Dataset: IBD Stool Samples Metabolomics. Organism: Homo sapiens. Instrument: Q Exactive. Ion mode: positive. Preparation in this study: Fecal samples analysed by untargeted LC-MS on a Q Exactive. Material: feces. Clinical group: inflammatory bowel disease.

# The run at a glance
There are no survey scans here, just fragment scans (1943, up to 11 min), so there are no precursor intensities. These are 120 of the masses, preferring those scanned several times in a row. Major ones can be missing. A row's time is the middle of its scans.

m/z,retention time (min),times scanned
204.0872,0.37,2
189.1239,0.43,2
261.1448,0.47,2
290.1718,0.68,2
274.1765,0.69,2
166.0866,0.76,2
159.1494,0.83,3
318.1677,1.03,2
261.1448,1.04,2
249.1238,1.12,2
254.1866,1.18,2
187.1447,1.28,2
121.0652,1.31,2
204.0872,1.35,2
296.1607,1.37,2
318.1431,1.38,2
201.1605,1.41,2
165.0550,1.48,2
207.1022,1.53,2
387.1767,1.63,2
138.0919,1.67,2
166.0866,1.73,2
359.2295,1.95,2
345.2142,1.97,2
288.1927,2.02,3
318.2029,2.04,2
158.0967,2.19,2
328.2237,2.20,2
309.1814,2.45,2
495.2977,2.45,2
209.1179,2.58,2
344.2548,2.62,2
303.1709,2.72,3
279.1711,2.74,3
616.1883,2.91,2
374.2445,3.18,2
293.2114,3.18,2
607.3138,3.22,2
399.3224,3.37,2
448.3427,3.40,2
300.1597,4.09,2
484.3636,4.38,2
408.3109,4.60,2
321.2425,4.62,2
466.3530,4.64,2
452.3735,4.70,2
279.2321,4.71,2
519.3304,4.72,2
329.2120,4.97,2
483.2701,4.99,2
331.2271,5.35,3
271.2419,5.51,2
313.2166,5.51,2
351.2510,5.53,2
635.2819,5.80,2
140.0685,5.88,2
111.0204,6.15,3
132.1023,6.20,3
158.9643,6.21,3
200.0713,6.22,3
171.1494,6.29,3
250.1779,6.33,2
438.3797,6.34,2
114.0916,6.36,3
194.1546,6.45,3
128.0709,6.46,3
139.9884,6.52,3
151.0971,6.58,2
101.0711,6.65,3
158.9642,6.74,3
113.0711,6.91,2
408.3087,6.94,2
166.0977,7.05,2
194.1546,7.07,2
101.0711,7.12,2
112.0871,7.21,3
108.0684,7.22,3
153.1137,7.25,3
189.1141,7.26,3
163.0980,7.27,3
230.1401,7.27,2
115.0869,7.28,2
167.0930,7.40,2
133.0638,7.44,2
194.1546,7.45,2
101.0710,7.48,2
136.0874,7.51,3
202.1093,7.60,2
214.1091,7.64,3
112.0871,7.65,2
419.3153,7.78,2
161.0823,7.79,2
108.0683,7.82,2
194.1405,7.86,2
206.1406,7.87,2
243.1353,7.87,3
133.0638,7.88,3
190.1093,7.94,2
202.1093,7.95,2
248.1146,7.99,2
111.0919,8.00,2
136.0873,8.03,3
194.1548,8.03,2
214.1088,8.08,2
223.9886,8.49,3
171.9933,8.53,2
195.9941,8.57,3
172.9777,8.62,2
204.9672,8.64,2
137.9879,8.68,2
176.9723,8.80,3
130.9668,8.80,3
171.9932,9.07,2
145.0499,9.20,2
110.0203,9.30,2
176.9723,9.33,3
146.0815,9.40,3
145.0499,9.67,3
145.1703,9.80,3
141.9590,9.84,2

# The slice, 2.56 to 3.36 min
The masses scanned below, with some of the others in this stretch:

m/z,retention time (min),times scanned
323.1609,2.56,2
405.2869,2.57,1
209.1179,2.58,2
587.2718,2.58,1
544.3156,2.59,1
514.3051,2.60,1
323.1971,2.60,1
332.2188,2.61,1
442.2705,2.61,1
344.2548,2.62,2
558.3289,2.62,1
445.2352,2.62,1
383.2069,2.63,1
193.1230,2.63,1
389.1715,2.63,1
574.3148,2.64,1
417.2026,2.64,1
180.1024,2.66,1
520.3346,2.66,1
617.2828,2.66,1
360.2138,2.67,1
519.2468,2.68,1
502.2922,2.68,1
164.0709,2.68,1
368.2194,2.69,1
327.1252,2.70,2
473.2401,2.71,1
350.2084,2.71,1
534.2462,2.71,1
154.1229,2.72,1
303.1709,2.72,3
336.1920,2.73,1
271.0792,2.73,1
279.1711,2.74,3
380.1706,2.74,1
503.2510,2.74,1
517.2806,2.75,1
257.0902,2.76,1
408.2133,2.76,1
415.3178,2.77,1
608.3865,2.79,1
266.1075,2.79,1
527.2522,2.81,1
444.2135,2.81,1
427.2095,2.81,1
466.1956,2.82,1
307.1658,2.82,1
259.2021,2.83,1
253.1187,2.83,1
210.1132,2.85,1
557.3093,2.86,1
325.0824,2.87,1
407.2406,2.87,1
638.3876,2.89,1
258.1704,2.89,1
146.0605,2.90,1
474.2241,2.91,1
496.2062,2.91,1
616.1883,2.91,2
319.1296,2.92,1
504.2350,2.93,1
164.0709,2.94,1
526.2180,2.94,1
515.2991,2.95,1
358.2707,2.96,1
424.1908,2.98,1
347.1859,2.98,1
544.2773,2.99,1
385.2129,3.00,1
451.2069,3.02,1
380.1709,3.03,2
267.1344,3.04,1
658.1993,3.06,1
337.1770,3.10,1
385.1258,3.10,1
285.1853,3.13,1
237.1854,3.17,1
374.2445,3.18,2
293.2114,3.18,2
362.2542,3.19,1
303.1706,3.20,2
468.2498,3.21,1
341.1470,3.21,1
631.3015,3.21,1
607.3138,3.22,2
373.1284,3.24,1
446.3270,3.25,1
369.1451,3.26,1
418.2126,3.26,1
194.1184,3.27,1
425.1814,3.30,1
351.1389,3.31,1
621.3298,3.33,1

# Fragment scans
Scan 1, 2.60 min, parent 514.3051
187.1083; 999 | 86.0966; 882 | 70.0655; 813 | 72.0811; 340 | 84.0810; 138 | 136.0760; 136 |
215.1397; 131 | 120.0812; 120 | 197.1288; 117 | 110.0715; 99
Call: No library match. Formula: undetermined. Fragments with one fitting formula: 136.0760 C8H10NO+, 120.0812 C8H10N+, 110.0715 C5H8N3+, 86.0966 C5H12N+, 84.0810 C5H10N+, 72.0811 C4H10N+, 70.0655 C4H8N+. Possible markers: 86.0966 (leucine or isoleucine immonium), 70.0655 (proline immonium).

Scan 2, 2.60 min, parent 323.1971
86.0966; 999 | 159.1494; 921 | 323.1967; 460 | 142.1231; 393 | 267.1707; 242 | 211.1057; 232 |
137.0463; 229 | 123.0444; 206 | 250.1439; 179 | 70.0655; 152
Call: Ion formula probably C17H27N2O4+.
Assigned peaks: m/z 323.1967 precursor; m/z 267.1707 C14H23N2O3+ loss of C3H4O; m/z 250.1439 C14H20NO3+ loss of C3H7NO; m/z 159.1494 C8H19N2O+; m/z 142.1231 C8H16NO+; m/z 123.0444 C7H7O2+; m/z 86.0966 C5H12N+; m/z 70.0655 C4H8N+

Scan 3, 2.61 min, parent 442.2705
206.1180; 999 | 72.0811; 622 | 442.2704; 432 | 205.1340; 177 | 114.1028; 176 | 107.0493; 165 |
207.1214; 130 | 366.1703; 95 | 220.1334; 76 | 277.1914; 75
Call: Ion C25H36N3O4+, likely [M+H]+ of C25H35N3O4; structure open. Class: Phenols.
Possible structures for C25H35N3O4 [M+H]+ (probability): NCCCCN(CCCNC(=O)CCc1ccc(O)cc1)C(=O)CCc1ccc(O)cc1 (in silico) (0.17); O=C(CCc1ccc(O)cc1)NCCCCNCCCNC(=O)CCc1ccc(O)cc1 (in silico) (0.03); none of these (0.80)
Assigned peaks: m/z 442.2704 precursor; m/z 277.1914 C16H25N2O2+; m/z 220.1334 C13H18NO2+; m/z 206.1180 C12H16NO2+; m/z 205.1340 C12H17N2O+; m/z 114.1028 C5H12N3+; m/z 107.0493 C7H7O+; m/z 72.0811 C4H10N+

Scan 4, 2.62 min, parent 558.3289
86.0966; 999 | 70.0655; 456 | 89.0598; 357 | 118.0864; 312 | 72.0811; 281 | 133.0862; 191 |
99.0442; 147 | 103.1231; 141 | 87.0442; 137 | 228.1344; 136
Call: Ion formula probably C29H44N5O6+.
Assigned peaks: m/z 228.1344 C10H18N3O3+; m/z 118.0864 C5H12NO2+; m/z 103.1231 C5H15N2+; m/z 99.0442 C5H7O2+; m/z 87.0442 C4H7O2+; m/z 86.0966 C5H12N+; m/z 72.0811 C4H10N+; m/z 70.0655 C4H8N+

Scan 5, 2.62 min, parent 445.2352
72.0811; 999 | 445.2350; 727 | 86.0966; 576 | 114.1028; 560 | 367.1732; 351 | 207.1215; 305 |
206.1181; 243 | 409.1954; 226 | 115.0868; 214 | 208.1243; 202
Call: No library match. Formula: undetermined. Fragments with one fitting formula: 115.0868 C5H11N2O+, 114.1028 C5H12N3+, 86.0966 C5H12N+, 72.0811 C4H10N+. Possible markers: 86.0966 (leucine or isoleucine immonium).

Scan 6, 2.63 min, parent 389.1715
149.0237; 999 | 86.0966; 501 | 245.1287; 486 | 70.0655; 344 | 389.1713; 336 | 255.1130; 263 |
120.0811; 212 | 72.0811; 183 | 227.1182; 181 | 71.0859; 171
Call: Level 4: C20H24N2O6 | [M+H]+.
Assigned peaks: m/z 389.1713 precursor; m/z 255.1130 C15H15N2O2+; m/z 245.1287 C14H17N2O2+; m/z 227.1182 C14H15N2O+; m/z 149.0237 C8H5O3+; m/z 120.0811 C8H10N+; m/z 86.0966 C5H12N+; m/z 72.0811 C4H10N+; m/z 71.0859 C5H11+; m/z 70.0655 C4H8N+

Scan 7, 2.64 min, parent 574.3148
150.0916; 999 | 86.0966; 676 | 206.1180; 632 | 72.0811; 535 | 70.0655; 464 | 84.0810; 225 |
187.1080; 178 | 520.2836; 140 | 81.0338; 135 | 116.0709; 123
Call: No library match. Formula: undetermined. Losses from the precursor: 3 H2O to 520.2836. Fragments with one fitting formula: 150.0916 C9H12NO+, 116.0709 C5H10NO2+, 86.0966 C5H12N+, 84.0810 C5H10N+, 81.0338 C5H5O+, 72.0811 C4H10N+, 70.0655 C4H8N+. Possible markers: 86.0966 (leucine or isoleucine immonium), 84.0810 (lysine or pipecolate immonium), 70.0655 (proline immonium).

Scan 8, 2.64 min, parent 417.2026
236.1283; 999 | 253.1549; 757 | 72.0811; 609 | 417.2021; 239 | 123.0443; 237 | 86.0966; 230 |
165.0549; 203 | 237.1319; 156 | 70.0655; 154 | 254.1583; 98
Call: Ion C22H29N2O6+, likely [M+H]+ of C22H28N2O6; structure open. Class: Phenols.
Possible structures for C22H28N2O6 [M+H]+ (probability): O=C(CCc1ccc(O)c(O)c1)NCCCCNC(=O)CCc1ccc(O)c(O)c1 (in silico) (0.20); O=C(CCc1ccc(O)cc1O)NCCCCNC(=O)CCc1ccc(O)cc1O (0.04); none of these (0.76)
Assigned peaks: m/z 417.2021 precursor; m/z 253.1549 C13H21N2O3+; m/z 236.1283 C13H18NO3+; m/z 165.0549 C9H9O3+; m/z 123.0443 C7H7O2+; m/z 86.0966 C5H12N+; m/z 72.0811 C4H10N+; m/z 70.0655 C4H8N+

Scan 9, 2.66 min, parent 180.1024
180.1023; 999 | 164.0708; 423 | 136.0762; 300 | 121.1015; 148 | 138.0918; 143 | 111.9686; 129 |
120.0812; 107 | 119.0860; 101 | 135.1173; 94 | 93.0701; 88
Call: The ion is C10H14NO2+. May be an in-source fragment.
Assigned peaks: m/z 180.1023 precursor; m/z 164.0708 C9H10NO2+ loss of CH4; m/z 138.0918 C8H12NO+ loss of C2H2O; m/z 136.0762 C8H10NO+ loss of C2H4O; m/z 121.1015 C9H13+ loss of CHNO2; m/z 120.0812 C8H10N+ loss of C2H4O2; m/z 119.0860 C9H11+ loss of CH3NO2; m/z 93.0701 C7H9+ loss of C3H5NO2

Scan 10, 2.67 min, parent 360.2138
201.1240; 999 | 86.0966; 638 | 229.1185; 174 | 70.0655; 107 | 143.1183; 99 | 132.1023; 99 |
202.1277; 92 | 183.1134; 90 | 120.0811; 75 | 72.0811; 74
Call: Tentatively Asp-Ile-Leu, CCC(C)C(NC(=O)C(N)CC(=O)O)C(=O)NC(CC(C)C)C(=O)O or a related isomer (C16H29N3O6, [M+H]+). Class: Polypeptides.
Assigned peaks: m/z 229.1185 C10H17N2O4+; m/z 201.1240 C9H17N2O3+; m/z 183.1134 C9H15N2O2+; m/z 143.1183 C7H15N2O+; m/z 132.1023 C6H14NO2+; m/z 120.0811 C8H10N+; m/z 86.0966 C5H12N+; m/z 72.0811 C4H10N+; m/z 70.0655 C4H8N+

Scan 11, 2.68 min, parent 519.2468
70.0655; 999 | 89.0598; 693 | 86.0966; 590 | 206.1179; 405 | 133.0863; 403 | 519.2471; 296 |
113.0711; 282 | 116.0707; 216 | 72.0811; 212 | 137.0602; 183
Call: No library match. Formula: undetermined. Fragments with one fitting formula: 137.0602 C8H9O2+, 133.0863 C6H13O3+, 116.0707 C5H10NO2+, 113.0711 C5H9N2O+, 89.0598 C4H9O2+, 86.0966 C5H12N+, 72.0811 C4H10N+, 70.0655 C4H8N+. Possible markers: 133.0863 (polyethylene glycol unit), 89.0598 (polyethylene glycol unit), 86.0966 (leucine or isoleucine immonium).

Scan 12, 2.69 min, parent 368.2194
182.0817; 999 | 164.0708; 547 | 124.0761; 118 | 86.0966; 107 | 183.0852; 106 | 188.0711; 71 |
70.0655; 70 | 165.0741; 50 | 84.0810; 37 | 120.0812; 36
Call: Ion formula probably C18H30N3O5+. Another ion of the same compound would help confirm this.
Assigned peaks: m/z 188.0711 C11H10NO2+; m/z 182.0817 C9H12NO3+; m/z 164.0708 C9H10NO2+; m/z 124.0761 C7H10NO+; m/z 86.0966 C5H12N+; m/z 70.0655 C4H8N+

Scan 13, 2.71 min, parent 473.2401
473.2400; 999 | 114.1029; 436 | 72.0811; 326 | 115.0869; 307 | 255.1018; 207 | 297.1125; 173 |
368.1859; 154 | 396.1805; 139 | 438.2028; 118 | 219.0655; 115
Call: Ion C24H33N4O6+, likely [M+H]+ of C24H32N4O6; structure open. A better scan would help confirm this.
Assigned peaks: m/z 473.2400 precursor; m/z 438.2028 C24H28N3O5+ loss of H2O + NH3; m/z 396.1805 C23H26NO5+ loss of CH7N3O; m/z 368.1859 C22H26NO4+; m/z 297.1125 C18H17O4+; m/z 255.1018 C16H15O3+; m/z 219.0655 C12H11O4+; m/z 115.0869 C5H11N2O+; m/z 114.1029 C5H12N3+; m/z 72.0811 C4H10N+

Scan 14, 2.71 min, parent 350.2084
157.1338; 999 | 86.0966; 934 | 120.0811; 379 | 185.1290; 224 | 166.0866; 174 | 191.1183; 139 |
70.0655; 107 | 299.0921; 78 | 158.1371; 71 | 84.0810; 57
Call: Tentatively Ala-Leu-Phe, CC(C)CC(NC(=O)C(C)N)C(=O)NC(Cc1ccccc1)C(=O)O or a related isomer (C18H27N3O4, [M+H]+). Class: Polypeptides.
Possible structures for C18H27N3O4 [M+H]+ (probability): Ala-Leu-Phe, CC(C)CC(NC(=O)C(C)N)C(=O)NC(Cc1ccccc1)C(=O)O (0.40); Ala-Ile-Phe, CCC(C)C(NC(=O)C(C)N)C(=O)NC(Cc1ccccc1)C(=O)O (0.04); Ala-Phe-Leu, CC(C)CC(NC(=O)C(Cc1ccccc1)NC(=O)C(C)N)C(=O)O (0.03); none of these (0.53)
Assigned peaks: m/z 191.1183 C11H15N2O+; m/z 185.1290 C9H17N2O2+; m/z 166.0866 C9H12NO2+; m/z 157.1338 C8H17N2O+; m/z 120.0811 C8H10N+; m/z 86.0966 C5H12N+; m/z 84.0810 C5H10N+; m/z 70.0655 C4H8N+

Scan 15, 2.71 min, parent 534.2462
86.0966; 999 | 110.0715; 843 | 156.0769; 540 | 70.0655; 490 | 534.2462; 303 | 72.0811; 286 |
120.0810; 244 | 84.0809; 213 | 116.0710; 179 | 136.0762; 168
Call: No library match. Formula: undetermined. Fragments with one fitting formula: 156.0769 C6H10N3O2+, 136.0762 C8H10NO+, 120.0810 C8H10N+, 116.0710 C5H10NO2+, 110.0715 C5H8N3+, 86.0966 C5H12N+, 84.0809 C5H10N+, 72.0811 C4H10N+, 70.0655 C4H8N+. Possible markers: 136.0762 (tyrosine immonium), 120.0810 (phenylalanine immonium), 110.0715 (histidine immonium).

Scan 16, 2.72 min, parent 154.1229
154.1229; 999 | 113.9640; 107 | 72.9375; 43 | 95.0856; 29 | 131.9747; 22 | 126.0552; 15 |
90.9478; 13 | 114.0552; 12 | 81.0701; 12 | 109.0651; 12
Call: Ion formula probably C9H16NO+.

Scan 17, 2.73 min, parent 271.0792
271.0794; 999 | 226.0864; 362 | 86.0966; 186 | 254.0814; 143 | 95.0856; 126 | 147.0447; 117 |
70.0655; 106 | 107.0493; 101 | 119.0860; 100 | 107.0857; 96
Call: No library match. Formula: undetermined. Fragments with one fitting formula: 119.0860 C9H11+, 107.0857 C8H11+, 107.0493 C7H7O+, 70.0655 C4H8N+. Possible markers: 70.0655 (proline immonium).

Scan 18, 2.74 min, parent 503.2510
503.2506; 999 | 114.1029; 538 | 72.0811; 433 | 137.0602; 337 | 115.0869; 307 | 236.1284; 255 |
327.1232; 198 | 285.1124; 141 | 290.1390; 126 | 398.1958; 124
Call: Ion C25H35N4O7+, likely [M+H]+ of C25H34N4O7; structure open. A better scan would help confirm this.
Assigned peaks: m/z 503.2506 precursor; m/z 327.1232 C19H19O5+; m/z 290.1390 C16H20NO4+; m/z 285.1124 C17H17O4+; m/z 236.1284 C13H18NO3+; m/z 137.0602 C8H9O2+; m/z 115.0869 C5H11N2O+; m/z 114.1029 C5H12N3+; m/z 72.0811 C4H10N+

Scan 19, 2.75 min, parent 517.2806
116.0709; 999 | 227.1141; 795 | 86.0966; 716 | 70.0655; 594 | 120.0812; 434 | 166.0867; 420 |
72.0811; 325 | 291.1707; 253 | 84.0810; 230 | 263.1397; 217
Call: Ion formula probably C22H41N6O6S+. This spectrum alone may not be enough to confirm it.
Possible structures for C22H40N6O6S [M+H]+ (probability): CSCCC(NC(=O)C(C)N)C(=O)NC(C)C(=O)N1CCCC1C(=O)NC(CCCCN)C(=O)O (in silico) (0.11); none of these (0.89)
Assigned peaks: m/z 291.1707 C16H23N2O3+; m/z 263.1397 C14H19N2O3+; m/z 227.1141 C9H15N4O3+; m/z 166.0867 C9H12NO2+; m/z 120.0812 C8H10N+; m/z 116.0709 C5H10NO2+; m/z 86.0966 C5H12N+; m/z 84.0810 C5H10N+; m/z 72.0811 C4H10N+; m/z 70.0655 C4H8N+

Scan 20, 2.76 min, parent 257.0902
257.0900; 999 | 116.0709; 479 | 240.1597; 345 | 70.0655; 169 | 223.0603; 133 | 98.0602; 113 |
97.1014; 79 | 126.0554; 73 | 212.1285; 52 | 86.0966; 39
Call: [M+Na]+ of C12H14N2O3; best candidate, uncertain: 4-(2-hydroxyethyl)-6,7-dimethyl-1H-quinoxaline-2,3-dione, Cc1cc2[nH]c(=O)c(=O)n(CCO)c2cc1C. Another ion of the same compound would help confirm this.
Assigned peaks: m/z 257.0900 precursor; m/z 126.0554 C6H8NO2+; m/z 116.0709 C5H10NO2+; m/z 98.0602 C5H8NO+; m/z 70.0655 C4H8N+

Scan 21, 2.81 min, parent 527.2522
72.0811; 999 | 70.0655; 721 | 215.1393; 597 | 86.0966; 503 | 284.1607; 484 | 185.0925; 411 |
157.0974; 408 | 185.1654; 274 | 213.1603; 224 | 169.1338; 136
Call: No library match. Formula: undetermined. Fragments with one fitting formula: 169.1338 C9H17N2O+, 157.0974 C7H13N2O2+, 86.0966 C5H12N+, 72.0811 C4H10N+, 70.0655 C4H8N+. Possible markers: 86.0966 (leucine or isoleucine immonium), 70.0655 (proline immonium).

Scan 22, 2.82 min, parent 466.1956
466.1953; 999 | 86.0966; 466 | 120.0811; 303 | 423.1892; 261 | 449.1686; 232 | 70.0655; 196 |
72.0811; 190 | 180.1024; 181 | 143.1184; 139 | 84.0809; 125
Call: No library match. Candidate ion formulas, none certain: C23H29N3NaO6+ 0.56. Top candidate: [M+Na]+ of C23H29N3O6. Assuming C23H29N3NaO6+: assigned ions: 449.1686 C23H26N2NaO6+, 423.1892 C22H28N2NaO5+, 180.1024 C10H14NO2+, 143.1184 C7H15N2O+, 120.0811 C8H10N+, 86.0966 C5H12N+, 84.0809 C5H10N+, 72.0811 C4H10N+, 70.0655 C4H8N+. Losses from the precursor: NH3 to 449.1686, HNCO to 423.1892.

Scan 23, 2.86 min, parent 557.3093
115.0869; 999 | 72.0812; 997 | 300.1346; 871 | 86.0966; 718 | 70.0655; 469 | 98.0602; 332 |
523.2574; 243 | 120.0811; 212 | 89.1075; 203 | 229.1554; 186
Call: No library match. Candidate ion formulas, none certain: C28H41N6O6+ 0.11. Fragments with one fitting formula: 120.0811 C8H10N+, 115.0869 C5H11N2O+, 98.0602 C5H8NO+, 89.1075 C4H13N2+, 86.0966 C5H12N+, 72.0812 C4H10N+, 70.0655 C4H8N+. Possible markers: 120.0811 (phenylalanine immonium), 86.0966 (leucine or isoleucine immonium), 70.0655 (proline immonium).

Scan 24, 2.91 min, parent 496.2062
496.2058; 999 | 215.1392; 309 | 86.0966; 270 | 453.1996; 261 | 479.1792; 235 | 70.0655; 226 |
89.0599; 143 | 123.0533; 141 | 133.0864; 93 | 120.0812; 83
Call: Ion formula probably C24H31N3NaO7+. Another ion of the same compound would help confirm this.
Assigned peaks: m/z 496.2058 precursor; m/z 479.1792 C24H28N2NaO7+ loss of NH3; m/z 453.1996 C23H30N2NaO6+ loss of HNCO; m/z 215.1392 C10H19N2O3+; m/z 123.0533 C4H8N2NaO+; m/z 120.0812 C8H10N+; m/z 86.0966 C5H12N+; m/z 70.0655 C4H8N+

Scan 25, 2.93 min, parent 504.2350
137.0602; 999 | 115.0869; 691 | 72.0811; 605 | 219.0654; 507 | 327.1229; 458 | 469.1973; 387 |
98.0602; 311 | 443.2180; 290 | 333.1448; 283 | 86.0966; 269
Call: Ion formula probably C25H34N3O8+.
Assigned peaks: m/z 469.1973 C25H29N2O7+ loss of H2O + NH3; m/z 443.2180 C24H31N2O6+ loss of CH3NO2; m/z 333.1448 C17H21N2O5+; m/z 327.1229 C19H19O5+; m/z 219.0654 C12H11O4+; m/z 137.0602 C8H9O2+; m/z 115.0869 C5H11N2O+; m/z 98.0602 C5H8NO+; m/z 86.0966 C5H12N+; m/z 72.0811 C4H10N+

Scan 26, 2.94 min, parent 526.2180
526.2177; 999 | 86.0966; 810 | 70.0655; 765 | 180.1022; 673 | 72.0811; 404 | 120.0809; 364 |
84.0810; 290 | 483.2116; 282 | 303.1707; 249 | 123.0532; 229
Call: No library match. Candidate ion formulas, none certain: C27H32N3O8+ 0.44. Losses from the precursor: HNCO to 483.2116. Fragments with one fitting formula: 120.0809 C8H10N+, 86.0966 C5H12N+, 84.0810 C5H10N+, 72.0811 C4H10N+, 70.0655 C4H8N+. Possible markers: 120.0809 (phenylalanine immonium), 86.0966 (leucine or isoleucine immonium), 84.0810 (lysine or pipecolate immonium).

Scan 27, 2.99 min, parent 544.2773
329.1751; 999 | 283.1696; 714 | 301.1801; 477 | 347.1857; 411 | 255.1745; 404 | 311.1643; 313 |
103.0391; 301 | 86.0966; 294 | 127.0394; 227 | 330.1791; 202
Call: The ion is C26H42NO11+.
Assigned peaks: m/z 347.1857 C20H27O5+; m/z 301.1801 C19H25O3+; m/z 283.1696 C19H23O2+; m/z 255.1745 C18H23O+; m/z 127.0394 C6H7O3+; m/z 103.0391 C4H7O3+

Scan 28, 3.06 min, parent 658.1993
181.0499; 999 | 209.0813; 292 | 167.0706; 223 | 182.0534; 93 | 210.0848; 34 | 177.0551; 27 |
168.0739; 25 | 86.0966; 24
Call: Ion formula probably C28H36NO17+.
Assigned peaks: m/z 209.0813 C11H13O4+; m/z 181.0499 C9H9O4+; m/z 167.0706 C9H11O3+

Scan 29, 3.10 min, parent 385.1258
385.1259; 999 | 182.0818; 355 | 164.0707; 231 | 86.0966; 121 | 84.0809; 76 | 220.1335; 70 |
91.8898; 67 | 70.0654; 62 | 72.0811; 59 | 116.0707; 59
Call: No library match. Candidate ion formulas, none certain: C16H21N2O9+ 0.13. Fragments with one fitting formula: 116.0707 C5H10NO2+, 86.0966 C5H12N+, 84.0809 C5H10N+, 72.0811 C4H10N+, 70.0654 C4H8N+. Possible markers: 86.0966 (leucine or isoleucine immonium), 84.0809 (lysine or pipecolate immonium), 70.0654 (proline immonium).

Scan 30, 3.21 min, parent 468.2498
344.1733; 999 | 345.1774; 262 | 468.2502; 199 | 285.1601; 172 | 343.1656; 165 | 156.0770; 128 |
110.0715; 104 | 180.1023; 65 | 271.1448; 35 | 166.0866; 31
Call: Ion formula probably C26H34N3O5+. A better scan would help confirm this.
Assigned peaks: m/z 468.2502 precursor; m/z 344.1733 C19H24N2O4+•; m/z 343.1656 C19H23N2O4+; m/z 285.1601 C17H21N2O2+; m/z 180.1023 C10H14NO2+; m/z 156.0770 C6H10N3O2+; m/z 110.0715 C5H8N3+

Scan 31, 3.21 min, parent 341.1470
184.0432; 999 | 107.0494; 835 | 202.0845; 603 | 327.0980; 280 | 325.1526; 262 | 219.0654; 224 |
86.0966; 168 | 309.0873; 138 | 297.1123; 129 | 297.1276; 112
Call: Ion formula probably C17H22N2NaO4+. A better scan would help confirm this.

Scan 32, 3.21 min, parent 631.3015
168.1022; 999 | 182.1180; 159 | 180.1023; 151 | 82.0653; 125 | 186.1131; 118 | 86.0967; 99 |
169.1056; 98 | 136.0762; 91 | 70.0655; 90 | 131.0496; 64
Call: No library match. Candidate ion formulas, none certain: C36H43N2O8+ 0.19. Fragments with one fitting formula: 136.0762 C8H10NO+, 86.0967 C5H12N+, 82.0653 C5H8N+, 70.0655 C4H8N+.

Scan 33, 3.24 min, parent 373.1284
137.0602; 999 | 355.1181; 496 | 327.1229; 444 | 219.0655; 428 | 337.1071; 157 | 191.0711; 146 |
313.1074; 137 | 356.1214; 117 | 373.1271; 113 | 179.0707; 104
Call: Ion C20H21O7+, likely [M+H]+ of C20H20O7; structure open.
Assigned peaks: m/z 373.1271 precursor; m/z 355.1181 C20H19O6+ loss of H2O; m/z 337.1071 C20H17O5+ loss of 2 H2O; m/z 327.1229 C19H19O5+ loss of CH2O2; m/z 313.1074 C18H17O5+ loss of C2H4O2; m/z 219.0655 C12H11O4+; m/z 191.0711 C11H11O3+; m/z 179.0707 C10H11O3+; m/z 137.0602 C8H9O2+

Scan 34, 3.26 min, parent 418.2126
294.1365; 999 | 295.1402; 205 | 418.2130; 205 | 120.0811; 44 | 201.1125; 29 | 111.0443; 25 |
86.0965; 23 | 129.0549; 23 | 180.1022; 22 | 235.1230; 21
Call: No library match. Candidate ion formulas, none certain: C25H28N3O3+ 0.74. Top candidate: [M+H]+ of C25H27N3O3.

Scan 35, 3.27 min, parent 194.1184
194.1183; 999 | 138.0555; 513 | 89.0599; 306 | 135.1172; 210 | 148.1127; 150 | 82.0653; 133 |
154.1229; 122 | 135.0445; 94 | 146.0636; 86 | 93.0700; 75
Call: Ion C11H16NO2+, likely [M+H]+ of C11H15NO2; structure open.
Assigned peaks: m/z 194.1183 precursor; m/z 148.1127 C10H14N+ loss of CH2O2; m/z 138.0555 C7H8NO2+ loss of C4H8; m/z 135.1172 C10H15+ loss of CHNO2; m/z 135.0445 C8H7O2+ loss of C3H9N; m/z 93.0700 C7H9+; m/z 82.0653 C5H8N+

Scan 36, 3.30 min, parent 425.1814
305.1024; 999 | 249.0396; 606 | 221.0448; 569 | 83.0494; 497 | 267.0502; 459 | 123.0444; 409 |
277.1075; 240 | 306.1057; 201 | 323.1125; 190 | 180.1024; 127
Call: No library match. Formula: undetermined. Fragments with one fitting formula: 123.0444 C7H7O2+, 83.0494 C5H7O+.

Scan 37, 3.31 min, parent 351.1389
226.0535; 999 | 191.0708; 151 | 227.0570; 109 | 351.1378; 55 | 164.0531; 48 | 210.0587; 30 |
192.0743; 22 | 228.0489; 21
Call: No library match. Candidate ion formulas, none certain: C17H23N2O4S+ 0.13.

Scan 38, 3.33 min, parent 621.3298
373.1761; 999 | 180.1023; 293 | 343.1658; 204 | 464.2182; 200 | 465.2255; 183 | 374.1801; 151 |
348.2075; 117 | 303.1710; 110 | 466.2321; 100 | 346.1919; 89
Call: Ion formula probably C34H45N4O7+.
Assigned peaks: m/z 465.2255 C26H31N3O5+•; m/z 464.2182 C26H30N3O5+; m/z 373.1761 C20H25N2O5+; m/z 348.2075 C22H26N3O+; m/z 346.1919 C22H24N3O+; m/z 343.1658 C19H23N2O4+; m/z 303.1710 C17H23N2O3+; m/z 180.1023 C10H14NO2+

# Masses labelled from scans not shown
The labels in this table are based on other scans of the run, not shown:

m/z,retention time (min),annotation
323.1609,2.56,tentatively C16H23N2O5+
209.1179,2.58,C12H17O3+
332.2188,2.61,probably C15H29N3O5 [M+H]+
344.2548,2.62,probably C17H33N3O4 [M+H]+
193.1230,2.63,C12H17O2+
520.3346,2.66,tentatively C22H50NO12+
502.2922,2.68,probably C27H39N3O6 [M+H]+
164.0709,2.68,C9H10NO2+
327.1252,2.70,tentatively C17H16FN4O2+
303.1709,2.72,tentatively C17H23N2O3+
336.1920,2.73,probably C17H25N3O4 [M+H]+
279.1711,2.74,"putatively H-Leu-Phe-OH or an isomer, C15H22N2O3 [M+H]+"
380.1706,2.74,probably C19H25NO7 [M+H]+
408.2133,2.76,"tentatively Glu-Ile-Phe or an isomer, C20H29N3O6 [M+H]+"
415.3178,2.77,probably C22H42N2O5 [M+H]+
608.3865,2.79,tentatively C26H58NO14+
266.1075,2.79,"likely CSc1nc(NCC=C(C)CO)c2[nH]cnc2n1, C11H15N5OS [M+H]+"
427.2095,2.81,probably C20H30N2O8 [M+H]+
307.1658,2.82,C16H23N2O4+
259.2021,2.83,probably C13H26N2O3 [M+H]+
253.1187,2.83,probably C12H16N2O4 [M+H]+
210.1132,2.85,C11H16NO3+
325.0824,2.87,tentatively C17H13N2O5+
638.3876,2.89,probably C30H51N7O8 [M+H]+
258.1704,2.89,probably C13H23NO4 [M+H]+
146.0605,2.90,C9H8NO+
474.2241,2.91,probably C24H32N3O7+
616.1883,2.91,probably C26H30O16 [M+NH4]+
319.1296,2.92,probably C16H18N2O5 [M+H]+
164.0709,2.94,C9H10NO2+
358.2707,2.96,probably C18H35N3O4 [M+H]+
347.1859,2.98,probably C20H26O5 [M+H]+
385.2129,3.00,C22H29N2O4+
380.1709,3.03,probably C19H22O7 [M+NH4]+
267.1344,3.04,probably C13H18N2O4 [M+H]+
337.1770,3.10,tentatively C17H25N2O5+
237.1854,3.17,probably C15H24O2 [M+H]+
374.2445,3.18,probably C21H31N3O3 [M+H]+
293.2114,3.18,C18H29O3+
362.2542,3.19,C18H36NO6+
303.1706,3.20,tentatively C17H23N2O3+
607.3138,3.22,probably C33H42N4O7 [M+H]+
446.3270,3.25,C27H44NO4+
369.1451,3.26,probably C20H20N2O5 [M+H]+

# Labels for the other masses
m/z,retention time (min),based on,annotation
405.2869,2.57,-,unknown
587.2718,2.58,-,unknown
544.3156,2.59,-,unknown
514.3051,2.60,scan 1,unknown
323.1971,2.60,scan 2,tentatively C17H27N2O4+
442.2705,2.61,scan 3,probably C25H35N3O4 [M+H]+
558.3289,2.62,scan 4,tentatively C29H44N5O6+
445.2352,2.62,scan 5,unknown
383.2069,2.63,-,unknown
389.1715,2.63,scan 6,probably C20H24N2O6 [M+H]+
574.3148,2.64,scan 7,unknown
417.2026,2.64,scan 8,probably C22H28N2O6 [M+H]+
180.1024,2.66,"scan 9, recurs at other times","C10H14NO2+ (perhaps background, or a peak's tail)"
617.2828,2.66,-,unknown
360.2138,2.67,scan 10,"tentatively Asp-Ile-Leu or an isomer, C16H29N3O6 [M+H]+"
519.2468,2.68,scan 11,unknown
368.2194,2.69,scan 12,tentatively C18H30N3O5+
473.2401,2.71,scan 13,probably C24H32N4O6 [M+H]+
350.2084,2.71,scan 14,"tentatively Ala-Leu-Phe or an isomer, C18H27N3O4 [M+H]+"
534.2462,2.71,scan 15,unknown
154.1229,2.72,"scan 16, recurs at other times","tentatively C9H16NO+ (perhaps background, or a peak's tail)"
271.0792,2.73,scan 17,unknown
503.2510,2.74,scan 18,probably C25H34N4O7 [M+H]+
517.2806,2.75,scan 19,tentatively C22H41N6O6S+
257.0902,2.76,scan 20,"tentatively 4-(2-hydroxyethyl)-6,7-dimethyl-1H-quinoxaline-2,3-dione, C12H14N2O3 [M+Na]+"
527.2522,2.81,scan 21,unknown
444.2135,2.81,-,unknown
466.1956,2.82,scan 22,unknown
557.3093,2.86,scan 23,unknown
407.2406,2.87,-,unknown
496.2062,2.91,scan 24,tentatively C24H31N3NaO7+
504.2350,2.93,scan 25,tentatively C25H34N3O8+
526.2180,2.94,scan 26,unknown
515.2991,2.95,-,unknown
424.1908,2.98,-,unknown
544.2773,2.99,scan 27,C26H42NO11+
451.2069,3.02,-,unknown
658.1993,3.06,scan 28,tentatively C28H36NO17+
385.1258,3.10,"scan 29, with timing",probably [M+Na]+ of the molecule that gives 380.1709 (C19H22O7)
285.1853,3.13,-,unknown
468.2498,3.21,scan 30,tentatively C26H34N3O5+
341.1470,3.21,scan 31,tentatively C17H22N2NaO4+
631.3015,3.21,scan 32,unknown
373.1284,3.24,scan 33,probably C20H20O7 [M+H]+
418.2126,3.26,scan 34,unknown
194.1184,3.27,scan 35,probably C11H15NO2 [M+H]+
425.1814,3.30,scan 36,unknown
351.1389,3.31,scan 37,unknown
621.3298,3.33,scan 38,tentatively C34H45N4O7+

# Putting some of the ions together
- At 3.03 min, 2 masses probably come from one molecule, C19H22O7: 380.1709 [M+NH4]+ and 385.1258 [M+Na]+.